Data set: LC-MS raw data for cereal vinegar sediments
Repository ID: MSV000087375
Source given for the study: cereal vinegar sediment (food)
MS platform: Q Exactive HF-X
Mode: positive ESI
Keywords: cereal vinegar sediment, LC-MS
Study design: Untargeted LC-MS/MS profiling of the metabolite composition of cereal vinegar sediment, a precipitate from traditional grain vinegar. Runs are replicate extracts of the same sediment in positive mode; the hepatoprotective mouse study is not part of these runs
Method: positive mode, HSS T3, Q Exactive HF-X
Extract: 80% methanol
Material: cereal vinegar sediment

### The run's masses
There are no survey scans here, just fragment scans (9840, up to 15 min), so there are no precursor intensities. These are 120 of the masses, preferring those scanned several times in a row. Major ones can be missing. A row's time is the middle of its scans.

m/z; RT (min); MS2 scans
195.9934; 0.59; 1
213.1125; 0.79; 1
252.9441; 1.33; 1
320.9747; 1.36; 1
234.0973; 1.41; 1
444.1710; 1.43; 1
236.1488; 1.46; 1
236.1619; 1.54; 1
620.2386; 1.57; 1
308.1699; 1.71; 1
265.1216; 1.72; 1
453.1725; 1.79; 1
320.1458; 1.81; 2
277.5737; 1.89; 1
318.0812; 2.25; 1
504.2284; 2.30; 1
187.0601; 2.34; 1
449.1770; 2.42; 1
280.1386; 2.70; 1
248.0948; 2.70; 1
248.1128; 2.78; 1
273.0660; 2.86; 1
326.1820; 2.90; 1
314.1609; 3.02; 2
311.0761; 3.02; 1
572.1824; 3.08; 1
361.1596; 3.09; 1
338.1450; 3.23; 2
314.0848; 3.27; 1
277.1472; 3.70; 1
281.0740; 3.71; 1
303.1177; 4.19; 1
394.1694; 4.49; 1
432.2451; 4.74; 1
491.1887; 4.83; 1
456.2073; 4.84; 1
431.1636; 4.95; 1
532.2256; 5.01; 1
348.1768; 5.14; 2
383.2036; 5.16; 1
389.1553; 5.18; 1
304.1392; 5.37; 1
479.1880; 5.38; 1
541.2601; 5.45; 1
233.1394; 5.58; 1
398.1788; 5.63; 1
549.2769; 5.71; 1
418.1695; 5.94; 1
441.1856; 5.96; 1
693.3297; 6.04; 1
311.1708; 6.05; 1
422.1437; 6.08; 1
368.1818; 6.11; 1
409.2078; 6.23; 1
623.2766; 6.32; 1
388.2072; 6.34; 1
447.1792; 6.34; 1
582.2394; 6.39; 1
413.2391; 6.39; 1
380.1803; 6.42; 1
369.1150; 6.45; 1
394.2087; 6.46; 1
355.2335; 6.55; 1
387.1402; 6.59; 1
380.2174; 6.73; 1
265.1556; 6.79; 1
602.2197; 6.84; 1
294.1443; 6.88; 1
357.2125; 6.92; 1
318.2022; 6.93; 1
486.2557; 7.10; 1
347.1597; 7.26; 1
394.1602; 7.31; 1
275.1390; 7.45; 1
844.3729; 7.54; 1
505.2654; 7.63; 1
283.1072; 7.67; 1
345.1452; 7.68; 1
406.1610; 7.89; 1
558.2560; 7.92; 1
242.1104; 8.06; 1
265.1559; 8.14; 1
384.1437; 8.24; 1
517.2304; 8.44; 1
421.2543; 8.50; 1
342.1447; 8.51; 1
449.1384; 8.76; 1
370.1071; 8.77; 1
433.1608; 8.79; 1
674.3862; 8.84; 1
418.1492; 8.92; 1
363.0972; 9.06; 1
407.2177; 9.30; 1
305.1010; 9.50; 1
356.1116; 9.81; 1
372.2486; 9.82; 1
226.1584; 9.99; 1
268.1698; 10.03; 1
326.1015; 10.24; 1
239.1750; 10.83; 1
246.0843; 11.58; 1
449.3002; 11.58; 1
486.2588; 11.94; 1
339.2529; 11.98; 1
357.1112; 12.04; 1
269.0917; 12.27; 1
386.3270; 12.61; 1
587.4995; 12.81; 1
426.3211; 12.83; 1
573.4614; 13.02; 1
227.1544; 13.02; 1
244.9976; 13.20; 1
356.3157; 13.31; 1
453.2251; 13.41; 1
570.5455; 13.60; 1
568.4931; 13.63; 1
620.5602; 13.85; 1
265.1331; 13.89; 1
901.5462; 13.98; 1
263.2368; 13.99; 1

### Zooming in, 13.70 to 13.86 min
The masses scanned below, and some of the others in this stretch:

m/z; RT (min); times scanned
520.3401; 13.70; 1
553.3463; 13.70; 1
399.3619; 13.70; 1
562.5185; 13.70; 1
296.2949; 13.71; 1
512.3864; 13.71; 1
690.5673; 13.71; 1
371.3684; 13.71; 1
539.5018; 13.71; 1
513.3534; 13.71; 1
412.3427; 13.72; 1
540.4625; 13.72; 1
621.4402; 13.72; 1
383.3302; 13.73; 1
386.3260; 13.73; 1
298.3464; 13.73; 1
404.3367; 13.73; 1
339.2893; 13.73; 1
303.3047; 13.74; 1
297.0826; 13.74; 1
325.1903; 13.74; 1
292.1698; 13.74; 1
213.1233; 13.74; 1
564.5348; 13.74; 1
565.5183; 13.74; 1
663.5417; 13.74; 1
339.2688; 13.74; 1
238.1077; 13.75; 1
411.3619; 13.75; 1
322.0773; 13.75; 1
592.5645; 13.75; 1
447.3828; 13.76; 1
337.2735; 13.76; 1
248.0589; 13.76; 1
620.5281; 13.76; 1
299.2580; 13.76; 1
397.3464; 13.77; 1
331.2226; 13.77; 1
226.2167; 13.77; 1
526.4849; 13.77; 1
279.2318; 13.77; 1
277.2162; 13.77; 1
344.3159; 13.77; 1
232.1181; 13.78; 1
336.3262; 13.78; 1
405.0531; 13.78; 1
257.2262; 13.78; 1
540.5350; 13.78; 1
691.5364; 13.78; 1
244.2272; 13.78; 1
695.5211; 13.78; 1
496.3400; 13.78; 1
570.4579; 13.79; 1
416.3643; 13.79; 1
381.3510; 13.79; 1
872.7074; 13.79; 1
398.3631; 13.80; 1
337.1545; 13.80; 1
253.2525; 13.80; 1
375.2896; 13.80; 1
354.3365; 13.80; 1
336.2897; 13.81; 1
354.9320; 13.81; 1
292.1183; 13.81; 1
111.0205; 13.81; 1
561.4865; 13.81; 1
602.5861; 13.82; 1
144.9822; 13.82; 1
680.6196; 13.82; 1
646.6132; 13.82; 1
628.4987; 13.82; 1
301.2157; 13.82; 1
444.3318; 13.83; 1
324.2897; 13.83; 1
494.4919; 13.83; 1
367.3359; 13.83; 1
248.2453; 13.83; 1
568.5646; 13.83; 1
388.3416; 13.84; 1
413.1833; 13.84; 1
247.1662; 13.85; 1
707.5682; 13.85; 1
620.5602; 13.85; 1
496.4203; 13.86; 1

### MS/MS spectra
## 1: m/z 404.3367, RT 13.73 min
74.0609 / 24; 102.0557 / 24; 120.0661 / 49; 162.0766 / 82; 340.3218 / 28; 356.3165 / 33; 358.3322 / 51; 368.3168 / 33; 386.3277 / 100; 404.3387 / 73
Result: Ion C22H46NO5+, likely [M+H]+ of C22H45NO5; structure open.
Peak formulas, by exact mass: 74.0609 = C3H8NO+; 102.0557 = C4H8NO2+; 120.0661 = C4H10NO3+; 162.0766 = C6H12NO4+; 340.3218 = C21H42NO2+ loss of CH2O2 + H2O; 356.3165 = C21H42NO3+ loss of CH4O2; 358.3322 = C21H44NO3+ loss of CH2O2; 368.3168 = C22H42NO3+ loss of 2 H2O; 386.3277 = C22H44NO4+ loss of H2O; 404.3387 = C22H46NO5+ precursor

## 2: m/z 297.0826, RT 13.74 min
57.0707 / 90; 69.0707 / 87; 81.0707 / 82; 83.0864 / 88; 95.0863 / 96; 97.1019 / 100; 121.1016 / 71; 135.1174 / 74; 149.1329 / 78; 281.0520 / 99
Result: Small ions: 95.0863 C7H11+, 83.0864 C6H11+, 81.0707 C6H9+, 69.0707 C5H9+.

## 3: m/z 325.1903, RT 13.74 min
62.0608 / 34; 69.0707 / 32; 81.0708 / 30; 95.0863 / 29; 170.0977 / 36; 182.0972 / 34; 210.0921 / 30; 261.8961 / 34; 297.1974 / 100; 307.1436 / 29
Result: Formula candidates: C20H25N2O2+ 0.27. Neutral losses: CO to 297.1974. Small ions: 170.0977 C12H12N+, 95.0863 C7H11+, 69.0707 C5H9+, 62.0608 C2H8NO+.

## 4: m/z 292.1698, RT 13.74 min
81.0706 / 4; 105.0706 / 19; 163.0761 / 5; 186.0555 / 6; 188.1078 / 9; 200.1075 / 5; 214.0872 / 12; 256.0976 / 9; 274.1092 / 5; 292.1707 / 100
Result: Ion formula probably C20H22NO+.
Peak formulas, by exact mass: 81.0706 = C6H9+; 105.0706 = C8H9+ loss of C12H13NO; 188.1078 = C12H14NO+ loss of C8H8; 200.1075 = C13H14NO+ loss of C7H8; 292.1707 = C20H22NO+ precursor

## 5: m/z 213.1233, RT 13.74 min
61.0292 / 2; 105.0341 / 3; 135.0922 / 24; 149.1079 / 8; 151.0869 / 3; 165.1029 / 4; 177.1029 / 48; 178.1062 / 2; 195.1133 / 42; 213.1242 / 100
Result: Ion C10H17N2O3+, likely [M+H]+ of C10H16N2O3; structure open.
Peak formulas, by exact mass: 61.0292 = C2H5O2+ loss of C8H12N2O; 105.0341 = C7H5O+; 135.0922 = C8H11N2+ loss of C2H6O3; 149.1079 = C9H13N2+ loss of CH2O2 + H2O; 151.0869 = C8H11N2O+ loss of C2H6O2; 165.1029 = C9H13N2O+ loss of CH4O2; 177.1029 = C10H13N2O+ loss of 2 H2O; 195.1133 = C10H15N2O2+ loss of H2O; 213.1242 = C10H17N2O3+ precursor
Chance of each structure for C10H16N2O3 [M+H]+: Cc1cnc(C)c(CC(O)C(O)CO)n1 (in silico) 8%; 4-(5,6-dimethylpyrazin-2-yl)butane-1,2,3-triol, Cc1ncc(CC(O)C(O)CO)nc1C 7%; Cc1cnc(CC(O)C(O)CO)c(C)n1 (in silico) 4%; none of these 81%

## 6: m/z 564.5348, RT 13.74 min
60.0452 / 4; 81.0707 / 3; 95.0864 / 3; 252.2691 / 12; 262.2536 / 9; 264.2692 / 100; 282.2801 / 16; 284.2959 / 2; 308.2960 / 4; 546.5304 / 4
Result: Level 3: Cer 18:1;O2/18:1 | C36H69NO3 | [M+H]+.
Peak formulas, by exact mass: 252.2691 = C17H34N+; 262.2536 = C18H32N+; 264.2692 = C18H34N+; 282.2801 = C18H36NO+

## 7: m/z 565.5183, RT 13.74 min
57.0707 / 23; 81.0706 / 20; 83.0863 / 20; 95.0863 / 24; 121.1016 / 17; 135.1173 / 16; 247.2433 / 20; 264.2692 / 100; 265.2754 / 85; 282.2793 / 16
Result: The ion is C36H69O4+. A better scan would help confirm this.

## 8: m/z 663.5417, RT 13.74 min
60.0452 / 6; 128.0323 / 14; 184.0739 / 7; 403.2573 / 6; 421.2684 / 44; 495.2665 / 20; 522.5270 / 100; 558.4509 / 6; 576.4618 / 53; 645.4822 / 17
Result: The ion is C36H76N2O6P+.

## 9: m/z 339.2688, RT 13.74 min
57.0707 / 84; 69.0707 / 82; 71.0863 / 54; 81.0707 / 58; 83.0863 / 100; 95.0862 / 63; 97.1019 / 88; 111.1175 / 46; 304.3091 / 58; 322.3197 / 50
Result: Small ions: 111.1175 C8H15+, 97.1019 C7H13+, 95.0862 C7H11+, 83.0863 C6H11+, 81.0707 C6H9+, 71.0863 C5H11+, 69.0707 C5H9+.

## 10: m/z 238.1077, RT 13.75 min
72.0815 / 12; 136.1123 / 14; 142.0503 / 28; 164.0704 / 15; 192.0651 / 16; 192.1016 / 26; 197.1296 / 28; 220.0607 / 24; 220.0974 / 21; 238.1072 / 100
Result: Ion formula probably C12H16NO4+.
Peak formulas, by exact mass: 72.0815 = C4H10N+ loss of C8H6O4; 136.1123 = C9H14N+ loss of C3H2O4; 142.0503 = C6H8NO3+ loss of C6H8O; 164.0704 = C9H10NO2+ loss of C3H6O2; 220.0974 = C12H14NO3+ loss of H2O; 238.1072 = C12H16NO4+ precursor

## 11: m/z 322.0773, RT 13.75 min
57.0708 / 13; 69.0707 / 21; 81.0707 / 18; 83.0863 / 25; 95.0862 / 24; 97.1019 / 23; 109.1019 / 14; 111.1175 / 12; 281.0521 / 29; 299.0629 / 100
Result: Small ions: 111.1175 C8H15+, 109.1019 C8H13+, 97.1019 C7H13+, 95.0862 C7H11+, 83.0863 C6H11+, 81.0707 C6H9+, 69.0707 C5H9+.

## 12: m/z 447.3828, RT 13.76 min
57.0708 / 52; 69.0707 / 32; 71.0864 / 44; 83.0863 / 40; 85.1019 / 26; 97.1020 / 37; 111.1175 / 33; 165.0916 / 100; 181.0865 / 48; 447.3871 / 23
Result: Ion formula probably C29H51O3+. A better scan would help confirm this.
Peak formulas, by exact mass: 57.0708 = C4H9+; 69.0707 = C5H9+; 71.0864 = C5H11+; 83.0863 = C6H11+; 85.1019 = C6H13+; 97.1020 = C7H13+; 111.1175 = C8H15+; 165.0916 = C10H13O2+; 181.0865 = C10H13O3+; 447.3871 = C29H51O3+ precursor
Chance of each structure for C29H50O3 [M+H]+: Tocopherylquinone, CC1=C(C)C(=O)C(CCC(C)(O)CCCC(C)CCCC(C)CCCC(C)C)=C(C)C1=O 29%; Cc1c(O)c(C)c2c(c1CO)OC(C)(CCCC(C)CCCC(C)CCCC(C)C)CC2 13%; CC1=C(C)C2(O)OC(C)(CCCC(C)CCCC(C)CCCC(C)C)CCC2=C(C)C1=O 8%; CC1=C(C)C2=C(CCC(C)(CCCC(C)CCCC(C)CCCC(C)C)O2)C(C)(O)C1=O 6%; Cc1c(C)c2c(c(C)c1OO)CCC(C)(CCCC(C)CCCC(C)CCCC(C)C)O2 5%; none of these 39%

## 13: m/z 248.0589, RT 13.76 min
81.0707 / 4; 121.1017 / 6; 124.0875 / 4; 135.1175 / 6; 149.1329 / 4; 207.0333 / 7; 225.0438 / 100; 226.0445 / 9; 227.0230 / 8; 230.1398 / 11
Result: Reads as siloxane background ion.

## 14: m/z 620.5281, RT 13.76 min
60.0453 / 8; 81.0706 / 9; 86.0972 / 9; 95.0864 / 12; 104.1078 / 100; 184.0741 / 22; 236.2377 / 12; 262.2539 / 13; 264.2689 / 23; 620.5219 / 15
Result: Small ions: 104.1078 C5H14NO+, 95.0864 C7H11+, 86.0972 C5H12N+, 81.0706 C6H9+. Possible markers: 104.1078 (choline).

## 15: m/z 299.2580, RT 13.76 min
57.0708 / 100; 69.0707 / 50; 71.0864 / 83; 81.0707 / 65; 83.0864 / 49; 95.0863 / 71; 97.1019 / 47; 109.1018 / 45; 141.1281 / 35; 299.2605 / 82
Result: Ion C18H35O3+, likely [M+H]+ of C18H34O3; structure open. Likely class: Fatty Acyls.
Peak formulas, by exact mass: 57.0708 = C4H9+; 69.0707 = C5H9+; 71.0864 = C5H11+; 81.0707 = C6H9+; 83.0864 = C6H11+; 95.0863 = C7H11+; 97.1019 = C7H13+; 109.1018 = C8H13+ loss of C10H22O3; 141.1281 = C9H17O+ loss of C9H18O2; 299.2605 = C18H35O3+ precursor
Chance of each structure for C18H34O3 [M+H]+: 9-Oxooctadecanoic acid, CCCCCCCCCC(=O)CCCCCCCC(=O)O 46%; 10-Oxooctadecanoic acid, CCCCCCCCC(=O)CCCCCCCCC(=O)O 5%; FA 18:1+1O, CCCCCCCCC1OC1CCCCCCCC(=O)O 4%; none of these 45%

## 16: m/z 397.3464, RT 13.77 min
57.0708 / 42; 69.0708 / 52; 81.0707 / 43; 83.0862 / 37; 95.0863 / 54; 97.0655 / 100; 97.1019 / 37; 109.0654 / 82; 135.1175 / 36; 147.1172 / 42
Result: Ion C28H45O+, likely [M+H]+ of C28H44O; structure open. Likely class: Steroids and steroid derivatives.
Peak formulas, by exact mass: 57.0708 = C4H9+; 69.0708 = C5H9+; 81.0707 = C6H9+; 83.0862 = C6H11+; 95.0863 = C7H11+; 97.0655 = C6H9O+; 97.1019 = C7H13+; 109.0654 = C7H9O+; 135.1175 = C10H15+; 147.1172 = C11H15+

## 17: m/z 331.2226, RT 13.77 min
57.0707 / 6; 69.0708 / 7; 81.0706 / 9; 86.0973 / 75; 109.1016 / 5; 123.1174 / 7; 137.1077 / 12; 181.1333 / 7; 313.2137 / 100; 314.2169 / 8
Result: Formula only (level 4): C16H30N2O5, [M+H]+.
Peak formulas, by exact mass: 57.0707 = C4H9+; 69.0708 = C5H9+; 81.0706 = C6H9+; 86.0973 = C5H12N+; 109.1016 = C8H13+; 123.1174 = C9H15+; 137.1077 = C8H13N2+ loss of C8H18O5; 313.2137 = C16H29N2O4+ loss of H2O

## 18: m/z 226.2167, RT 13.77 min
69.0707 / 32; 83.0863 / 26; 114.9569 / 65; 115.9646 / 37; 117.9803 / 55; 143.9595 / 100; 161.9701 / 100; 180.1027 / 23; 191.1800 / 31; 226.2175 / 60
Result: Ion formula probably C14H28NO+. Some main peaks are unassigned, so the spectrum may be mixed.

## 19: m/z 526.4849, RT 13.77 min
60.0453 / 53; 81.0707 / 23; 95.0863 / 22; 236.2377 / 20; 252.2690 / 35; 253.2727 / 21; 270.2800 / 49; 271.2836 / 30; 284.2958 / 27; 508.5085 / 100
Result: Ion formula probably C32H64NO4+.
Peak formulas, by exact mass: 60.0453 = C2H6NO+; 81.0707 = C6H9+; 95.0863 = C7H11+; 236.2377 = C16H30N+; 252.2690 = C17H34N+; 270.2800 = C17H36NO+; 284.2958 = C18H38NO+

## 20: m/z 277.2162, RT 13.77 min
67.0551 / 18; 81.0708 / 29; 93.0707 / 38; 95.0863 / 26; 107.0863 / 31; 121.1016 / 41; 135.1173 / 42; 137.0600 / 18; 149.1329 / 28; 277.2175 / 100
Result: The ion is C18H29O2+.
Peak formulas, by exact mass: 67.0551 = C5H7+; 81.0708 = C6H9+ loss of C12H20O2; 93.0707 = C7H9+ loss of C11H20O2; 95.0863 = C7H11+ loss of C11H18O2; 107.0863 = C8H11+ loss of C10H18O2; 121.1016 = C9H13+ loss of C9H16O2; 135.1173 = C10H15+ loss of C8H14O2; 137.0600 = C8H9O2+ loss of C10H20; 149.1329 = C11H17+ loss of C7H12O2; 277.2175 = C18H29O2+ precursor

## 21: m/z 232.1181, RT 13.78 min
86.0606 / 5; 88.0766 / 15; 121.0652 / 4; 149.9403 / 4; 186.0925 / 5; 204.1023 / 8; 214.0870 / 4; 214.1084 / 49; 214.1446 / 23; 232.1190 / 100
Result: The ion is C10H18NO5+.
Peak formulas, by exact mass: 86.0606 = C4H8NO+ loss of C6H10O4; 88.0766 = C4H10NO+ loss of C6H8O4; 121.0652 = C8H9O+; 214.1084 = C10H16NO4+ loss of H2O; 232.1190 = C10H18NO5+ precursor

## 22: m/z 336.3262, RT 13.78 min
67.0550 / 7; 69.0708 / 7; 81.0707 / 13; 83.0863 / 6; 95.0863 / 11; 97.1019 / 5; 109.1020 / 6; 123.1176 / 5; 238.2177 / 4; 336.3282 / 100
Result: The ion is C22H42NO+.
Peak formulas, by exact mass: 67.0550 = C5H7+; 69.0708 = C5H9+; 81.0707 = C6H9+; 83.0863 = C6H11+; 95.0863 = C7H11+; 97.1019 = C7H13+; 109.1020 = C8H13+; 123.1176 = C9H15+; 238.2177 = C15H28NO+ loss of C7H14; 336.3282 = C22H42NO+ precursor

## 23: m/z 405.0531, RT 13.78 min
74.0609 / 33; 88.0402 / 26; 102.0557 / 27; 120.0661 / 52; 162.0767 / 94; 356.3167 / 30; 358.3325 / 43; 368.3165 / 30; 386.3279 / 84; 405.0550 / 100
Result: Small ions: 162.0767 C6H12NO4+, 120.0661 C4H10NO3+, 102.0557 C4H8NO2+, 88.0402 C3H6NO2+, 74.0609 C3H8NO+.

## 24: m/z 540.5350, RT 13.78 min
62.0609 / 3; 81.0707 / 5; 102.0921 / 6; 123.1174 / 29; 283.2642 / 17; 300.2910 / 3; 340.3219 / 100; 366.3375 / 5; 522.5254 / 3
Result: A weak lead: Cer 34:0;O2, C34H69NO3, [M+H]+.
Peak formulas, by exact mass: 81.0707 = C6H9+; 102.0921 = C5H12NO+; 123.1174 = C9H15+; 283.2642 = C18H35O2+; 340.3219 = C21H42NO2+

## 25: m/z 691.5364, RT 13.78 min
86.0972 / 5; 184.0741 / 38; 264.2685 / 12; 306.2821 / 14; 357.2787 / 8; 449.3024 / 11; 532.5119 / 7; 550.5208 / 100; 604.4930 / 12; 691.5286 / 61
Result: Neutral losses: C2H8NO4P to 550.5208. Small ions: 86.0972 C5H12N+.

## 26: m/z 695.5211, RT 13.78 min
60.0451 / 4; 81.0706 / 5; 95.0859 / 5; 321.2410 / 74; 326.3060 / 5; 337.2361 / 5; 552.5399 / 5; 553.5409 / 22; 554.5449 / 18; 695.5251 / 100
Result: Small ions: 95.0859 C7H11+, 81.0706 C6H9+, 60.0451 C2H6NO+.

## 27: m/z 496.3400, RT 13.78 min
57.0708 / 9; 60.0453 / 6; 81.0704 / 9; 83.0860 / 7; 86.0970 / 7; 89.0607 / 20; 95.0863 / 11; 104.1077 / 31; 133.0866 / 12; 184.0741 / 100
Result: lysophosphatidylcholine; LPC 16:0; C24H50NO7P; [M+H]+.
Peak formulas, by exact mass: 57.0708 = C4H9+; 60.0453 = C2H6NO+; 81.0704 = C6H9+; 83.0860 = C6H11+; 86.0970 = C5H12N+; 95.0863 = C7H11+; 104.1077 = C5H14NO+; 184.0741 = C5H15NO4P+

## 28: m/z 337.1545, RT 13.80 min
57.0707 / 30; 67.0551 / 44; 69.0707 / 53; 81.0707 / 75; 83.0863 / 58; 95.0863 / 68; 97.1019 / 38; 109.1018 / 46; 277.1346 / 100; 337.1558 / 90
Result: Formula candidates: C20H21N2O3+ 0.70. If right, neutral C20H20N2O3, [M+H]+. If C20H21N2O3+: fragments: 277.1346 C18H17N2O+, 109.1018 C8H13+, 97.1019 C7H13+, 95.0863 C7H11+, 83.0863 C6H11+, 81.0707 C6H9+, 69.0707 C5H9+, 67.0551 C5H7+, 57.0707 C4H9+. Neutral losses: C2H4O2 to 277.1346.

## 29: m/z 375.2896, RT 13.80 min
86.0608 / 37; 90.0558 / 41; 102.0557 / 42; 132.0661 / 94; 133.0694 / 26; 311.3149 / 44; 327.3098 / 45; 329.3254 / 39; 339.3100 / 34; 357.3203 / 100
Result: Ion formula probably C24H39O3+. Some main peaks are unassigned, so the spectrum may be mixed.

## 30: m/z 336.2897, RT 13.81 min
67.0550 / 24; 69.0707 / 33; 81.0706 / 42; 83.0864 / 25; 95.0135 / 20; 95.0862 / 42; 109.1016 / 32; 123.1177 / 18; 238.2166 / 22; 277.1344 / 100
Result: Ion formula probably C21H38NO2+.
Peak formulas, by exact mass: 67.0550 = C5H7+; 69.0707 = C5H9+; 81.0706 = C6H9+; 83.0864 = C6H11+; 95.0135 = C5H3O2+; 95.0862 = C7H11+; 109.1016 = C8H13+; 123.1177 = C9H15+; 238.2166 = C15H28NO+ loss of C6H10O

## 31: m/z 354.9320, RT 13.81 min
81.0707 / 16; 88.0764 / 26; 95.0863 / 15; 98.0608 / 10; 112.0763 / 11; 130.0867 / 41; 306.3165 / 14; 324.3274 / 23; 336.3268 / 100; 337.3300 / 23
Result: Small ions: 130.0867 C6H12NO2+, 112.0763 C6H10NO+, 98.0608 C5H8NO+, 95.0863 C7H11+, 88.0764 C4H10NO+, 81.0707 C6H9+.

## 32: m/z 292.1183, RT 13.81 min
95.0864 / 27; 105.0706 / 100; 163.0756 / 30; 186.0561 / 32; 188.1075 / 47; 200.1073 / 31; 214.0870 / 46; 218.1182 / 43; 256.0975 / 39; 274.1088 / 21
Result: Ion C15H18NO5+, likely [M+H]+ of C15H17NO5; structure open.
Peak formulas, by exact mass: 95.0864 = C7H11+ loss of C8H7NO5; 105.0706 = C8H9+ loss of C7H9NO5; 163.0756 = C10H11O2+ loss of C5H7NO3; 186.0561 = C11H8NO2+ loss of C4H10O3; 188.1075 = C12H14NO+ loss of C3H4O4; 200.1073 = C13H14NO+ loss of C2H4O4; 214.0870 = C13H12NO2+ loss of C2H6O3; 218.1182 = C13H16NO2+ loss of C2H2O3; 256.0975 = C15H14NO3+ loss of 2 H2O; 274.1088 = C15H16NO4+ loss of H2O

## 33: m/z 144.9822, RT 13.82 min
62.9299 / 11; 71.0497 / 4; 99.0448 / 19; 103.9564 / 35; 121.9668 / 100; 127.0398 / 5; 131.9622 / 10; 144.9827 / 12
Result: Reads as inorganic or metal-containing ion.

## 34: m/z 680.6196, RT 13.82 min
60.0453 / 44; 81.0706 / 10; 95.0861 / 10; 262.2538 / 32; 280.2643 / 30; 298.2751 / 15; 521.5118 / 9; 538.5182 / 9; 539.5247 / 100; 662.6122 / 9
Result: The ion is C42H82NO5+.
Peak formulas, by exact mass: 60.0453 = C2H6NO+; 81.0706 = C6H9+; 95.0861 = C7H11+; 262.2538 = C18H32N+; 280.2643 = C18H34NO+; 298.2751 = C18H36NO2+; 662.6122 = C42H80NO4+ loss of H2O

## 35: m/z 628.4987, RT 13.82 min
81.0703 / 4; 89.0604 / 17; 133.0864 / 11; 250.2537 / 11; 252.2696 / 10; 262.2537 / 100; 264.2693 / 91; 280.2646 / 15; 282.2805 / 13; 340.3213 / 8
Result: Ion formula probably C32H70NO10+. This spectrum alone may not be enough to confirm it.
Peak formulas, by exact mass: 81.0703 = C6H9+; 89.0604 = C4H9O2+; 133.0864 = C6H13O3+; 250.2537 = C17H32N+; 252.2696 = C17H34N+; 262.2537 = C18H32N+; 264.2693 = C18H34N+; 280.2646 = C18H34NO+; 282.2805 = C18H36NO+

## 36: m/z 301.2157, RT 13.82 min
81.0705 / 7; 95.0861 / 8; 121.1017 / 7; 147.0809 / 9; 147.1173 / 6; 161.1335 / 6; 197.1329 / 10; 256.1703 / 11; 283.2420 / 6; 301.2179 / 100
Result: The ion is C20H29O2+.
Peak formulas, by exact mass: 81.0705 = C6H9+; 95.0861 = C7H11+; 121.1017 = C9H13+ loss of C11H16O2; 147.0809 = C10H11O+ loss of C10H18O; 147.1173 = C11H15+ loss of C9H14O2; 161.1335 = C12H17+ loss of C8H12O2; 197.1329 = C15H17+ loss of C5H12O2; 301.2179 = C20H29O2+ precursor

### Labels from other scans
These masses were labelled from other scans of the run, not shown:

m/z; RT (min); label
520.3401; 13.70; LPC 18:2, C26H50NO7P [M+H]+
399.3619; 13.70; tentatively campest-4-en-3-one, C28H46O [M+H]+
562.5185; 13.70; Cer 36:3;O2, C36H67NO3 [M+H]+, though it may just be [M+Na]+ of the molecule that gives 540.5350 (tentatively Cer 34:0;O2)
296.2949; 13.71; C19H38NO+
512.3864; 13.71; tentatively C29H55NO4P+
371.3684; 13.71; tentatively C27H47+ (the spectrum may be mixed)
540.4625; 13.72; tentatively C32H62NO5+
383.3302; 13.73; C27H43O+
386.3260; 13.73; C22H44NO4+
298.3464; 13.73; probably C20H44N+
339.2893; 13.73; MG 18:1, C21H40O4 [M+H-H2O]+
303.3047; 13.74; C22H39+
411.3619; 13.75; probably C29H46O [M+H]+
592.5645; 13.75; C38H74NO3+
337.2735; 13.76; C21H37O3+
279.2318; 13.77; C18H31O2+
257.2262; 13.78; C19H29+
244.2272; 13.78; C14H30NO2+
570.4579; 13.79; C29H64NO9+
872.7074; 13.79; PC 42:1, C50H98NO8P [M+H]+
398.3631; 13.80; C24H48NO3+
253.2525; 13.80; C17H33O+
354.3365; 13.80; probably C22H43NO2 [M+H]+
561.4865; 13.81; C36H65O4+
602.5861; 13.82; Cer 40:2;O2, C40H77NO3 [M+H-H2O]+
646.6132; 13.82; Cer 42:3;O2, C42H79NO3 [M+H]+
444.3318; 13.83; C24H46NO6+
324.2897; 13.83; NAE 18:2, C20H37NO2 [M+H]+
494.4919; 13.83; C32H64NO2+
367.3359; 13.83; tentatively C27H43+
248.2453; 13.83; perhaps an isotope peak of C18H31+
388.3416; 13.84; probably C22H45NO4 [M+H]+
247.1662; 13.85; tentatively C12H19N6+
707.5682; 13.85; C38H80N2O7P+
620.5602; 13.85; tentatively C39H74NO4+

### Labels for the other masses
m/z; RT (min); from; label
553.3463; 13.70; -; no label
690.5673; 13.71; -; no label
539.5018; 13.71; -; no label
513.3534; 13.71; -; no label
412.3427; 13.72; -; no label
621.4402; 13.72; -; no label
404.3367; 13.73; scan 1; probably C22H45NO5 [M+H]+
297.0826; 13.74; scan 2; no label
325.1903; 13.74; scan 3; no label
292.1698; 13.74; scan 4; tentatively C20H22NO+
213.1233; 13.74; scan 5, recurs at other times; probably C10H16N2O3 [M+H]+ (perhaps background, or a peak's tail)
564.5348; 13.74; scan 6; Cer 18:1;O2/18:1, C36H69NO3 [M+H]+
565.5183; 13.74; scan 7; probably C36H69O4+
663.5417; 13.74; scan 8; probably C36H76N2O6P+
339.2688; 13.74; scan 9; no label
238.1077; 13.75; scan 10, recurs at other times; tentatively C12H16NO4+ (perhaps background, or a peak's tail)
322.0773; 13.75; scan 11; no label
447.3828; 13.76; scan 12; tentatively C29H51O3+
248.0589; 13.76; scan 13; probably a siloxane background ion
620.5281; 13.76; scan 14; no label
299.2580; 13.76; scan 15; probably C18H34O3 [M+H]+
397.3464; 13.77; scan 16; probably C28H44O [M+H]+
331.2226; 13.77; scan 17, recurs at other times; probably C16H30N2O5 [M+H]+ (perhaps background, or a peak's tail)
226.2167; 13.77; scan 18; tentatively C14H28NO+ (the spectrum may be mixed)
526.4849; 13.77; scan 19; tentatively C32H64NO4+
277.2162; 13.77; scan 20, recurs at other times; C18H29O2+ (perhaps background, or a peak's tail)
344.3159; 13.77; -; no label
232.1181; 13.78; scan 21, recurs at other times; C10H18NO5+ (perhaps background, or a peak's tail)
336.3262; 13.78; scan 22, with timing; probably [M+H-H2O]+ of the molecule that gives 354.3365 (C22H43NO2)
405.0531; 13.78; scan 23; no label
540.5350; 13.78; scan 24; tentatively Cer 34:0;O2, C34H69NO3 [M+H]+
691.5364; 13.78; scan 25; no label
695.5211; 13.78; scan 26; no label
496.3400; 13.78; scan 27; LPC 16:0, C24H50NO7P [M+H]+
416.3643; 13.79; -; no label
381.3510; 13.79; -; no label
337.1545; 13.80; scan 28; no label
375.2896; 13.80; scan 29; tentatively C24H39O3+ (the spectrum may be mixed)
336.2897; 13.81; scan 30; tentatively C21H38NO2+
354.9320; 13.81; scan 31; no label
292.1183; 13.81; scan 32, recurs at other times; probably C15H17NO5 [M+H]+ (perhaps background, or a peak's tail)
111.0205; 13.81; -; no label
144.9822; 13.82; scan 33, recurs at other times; probably an inorganic or metal-containing ion (perhaps background, or a peak's tail)
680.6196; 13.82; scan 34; C42H82NO5+
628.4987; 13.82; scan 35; tentatively C32H70NO10+
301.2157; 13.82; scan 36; C20H29O2+
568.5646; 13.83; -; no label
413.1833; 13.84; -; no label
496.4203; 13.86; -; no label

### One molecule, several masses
- At 13.80 min, 2 masses probably come from one molecule, C22H43NO2: 354.3365 [M+H]+ and 336.3262 [M+H-H2O]+.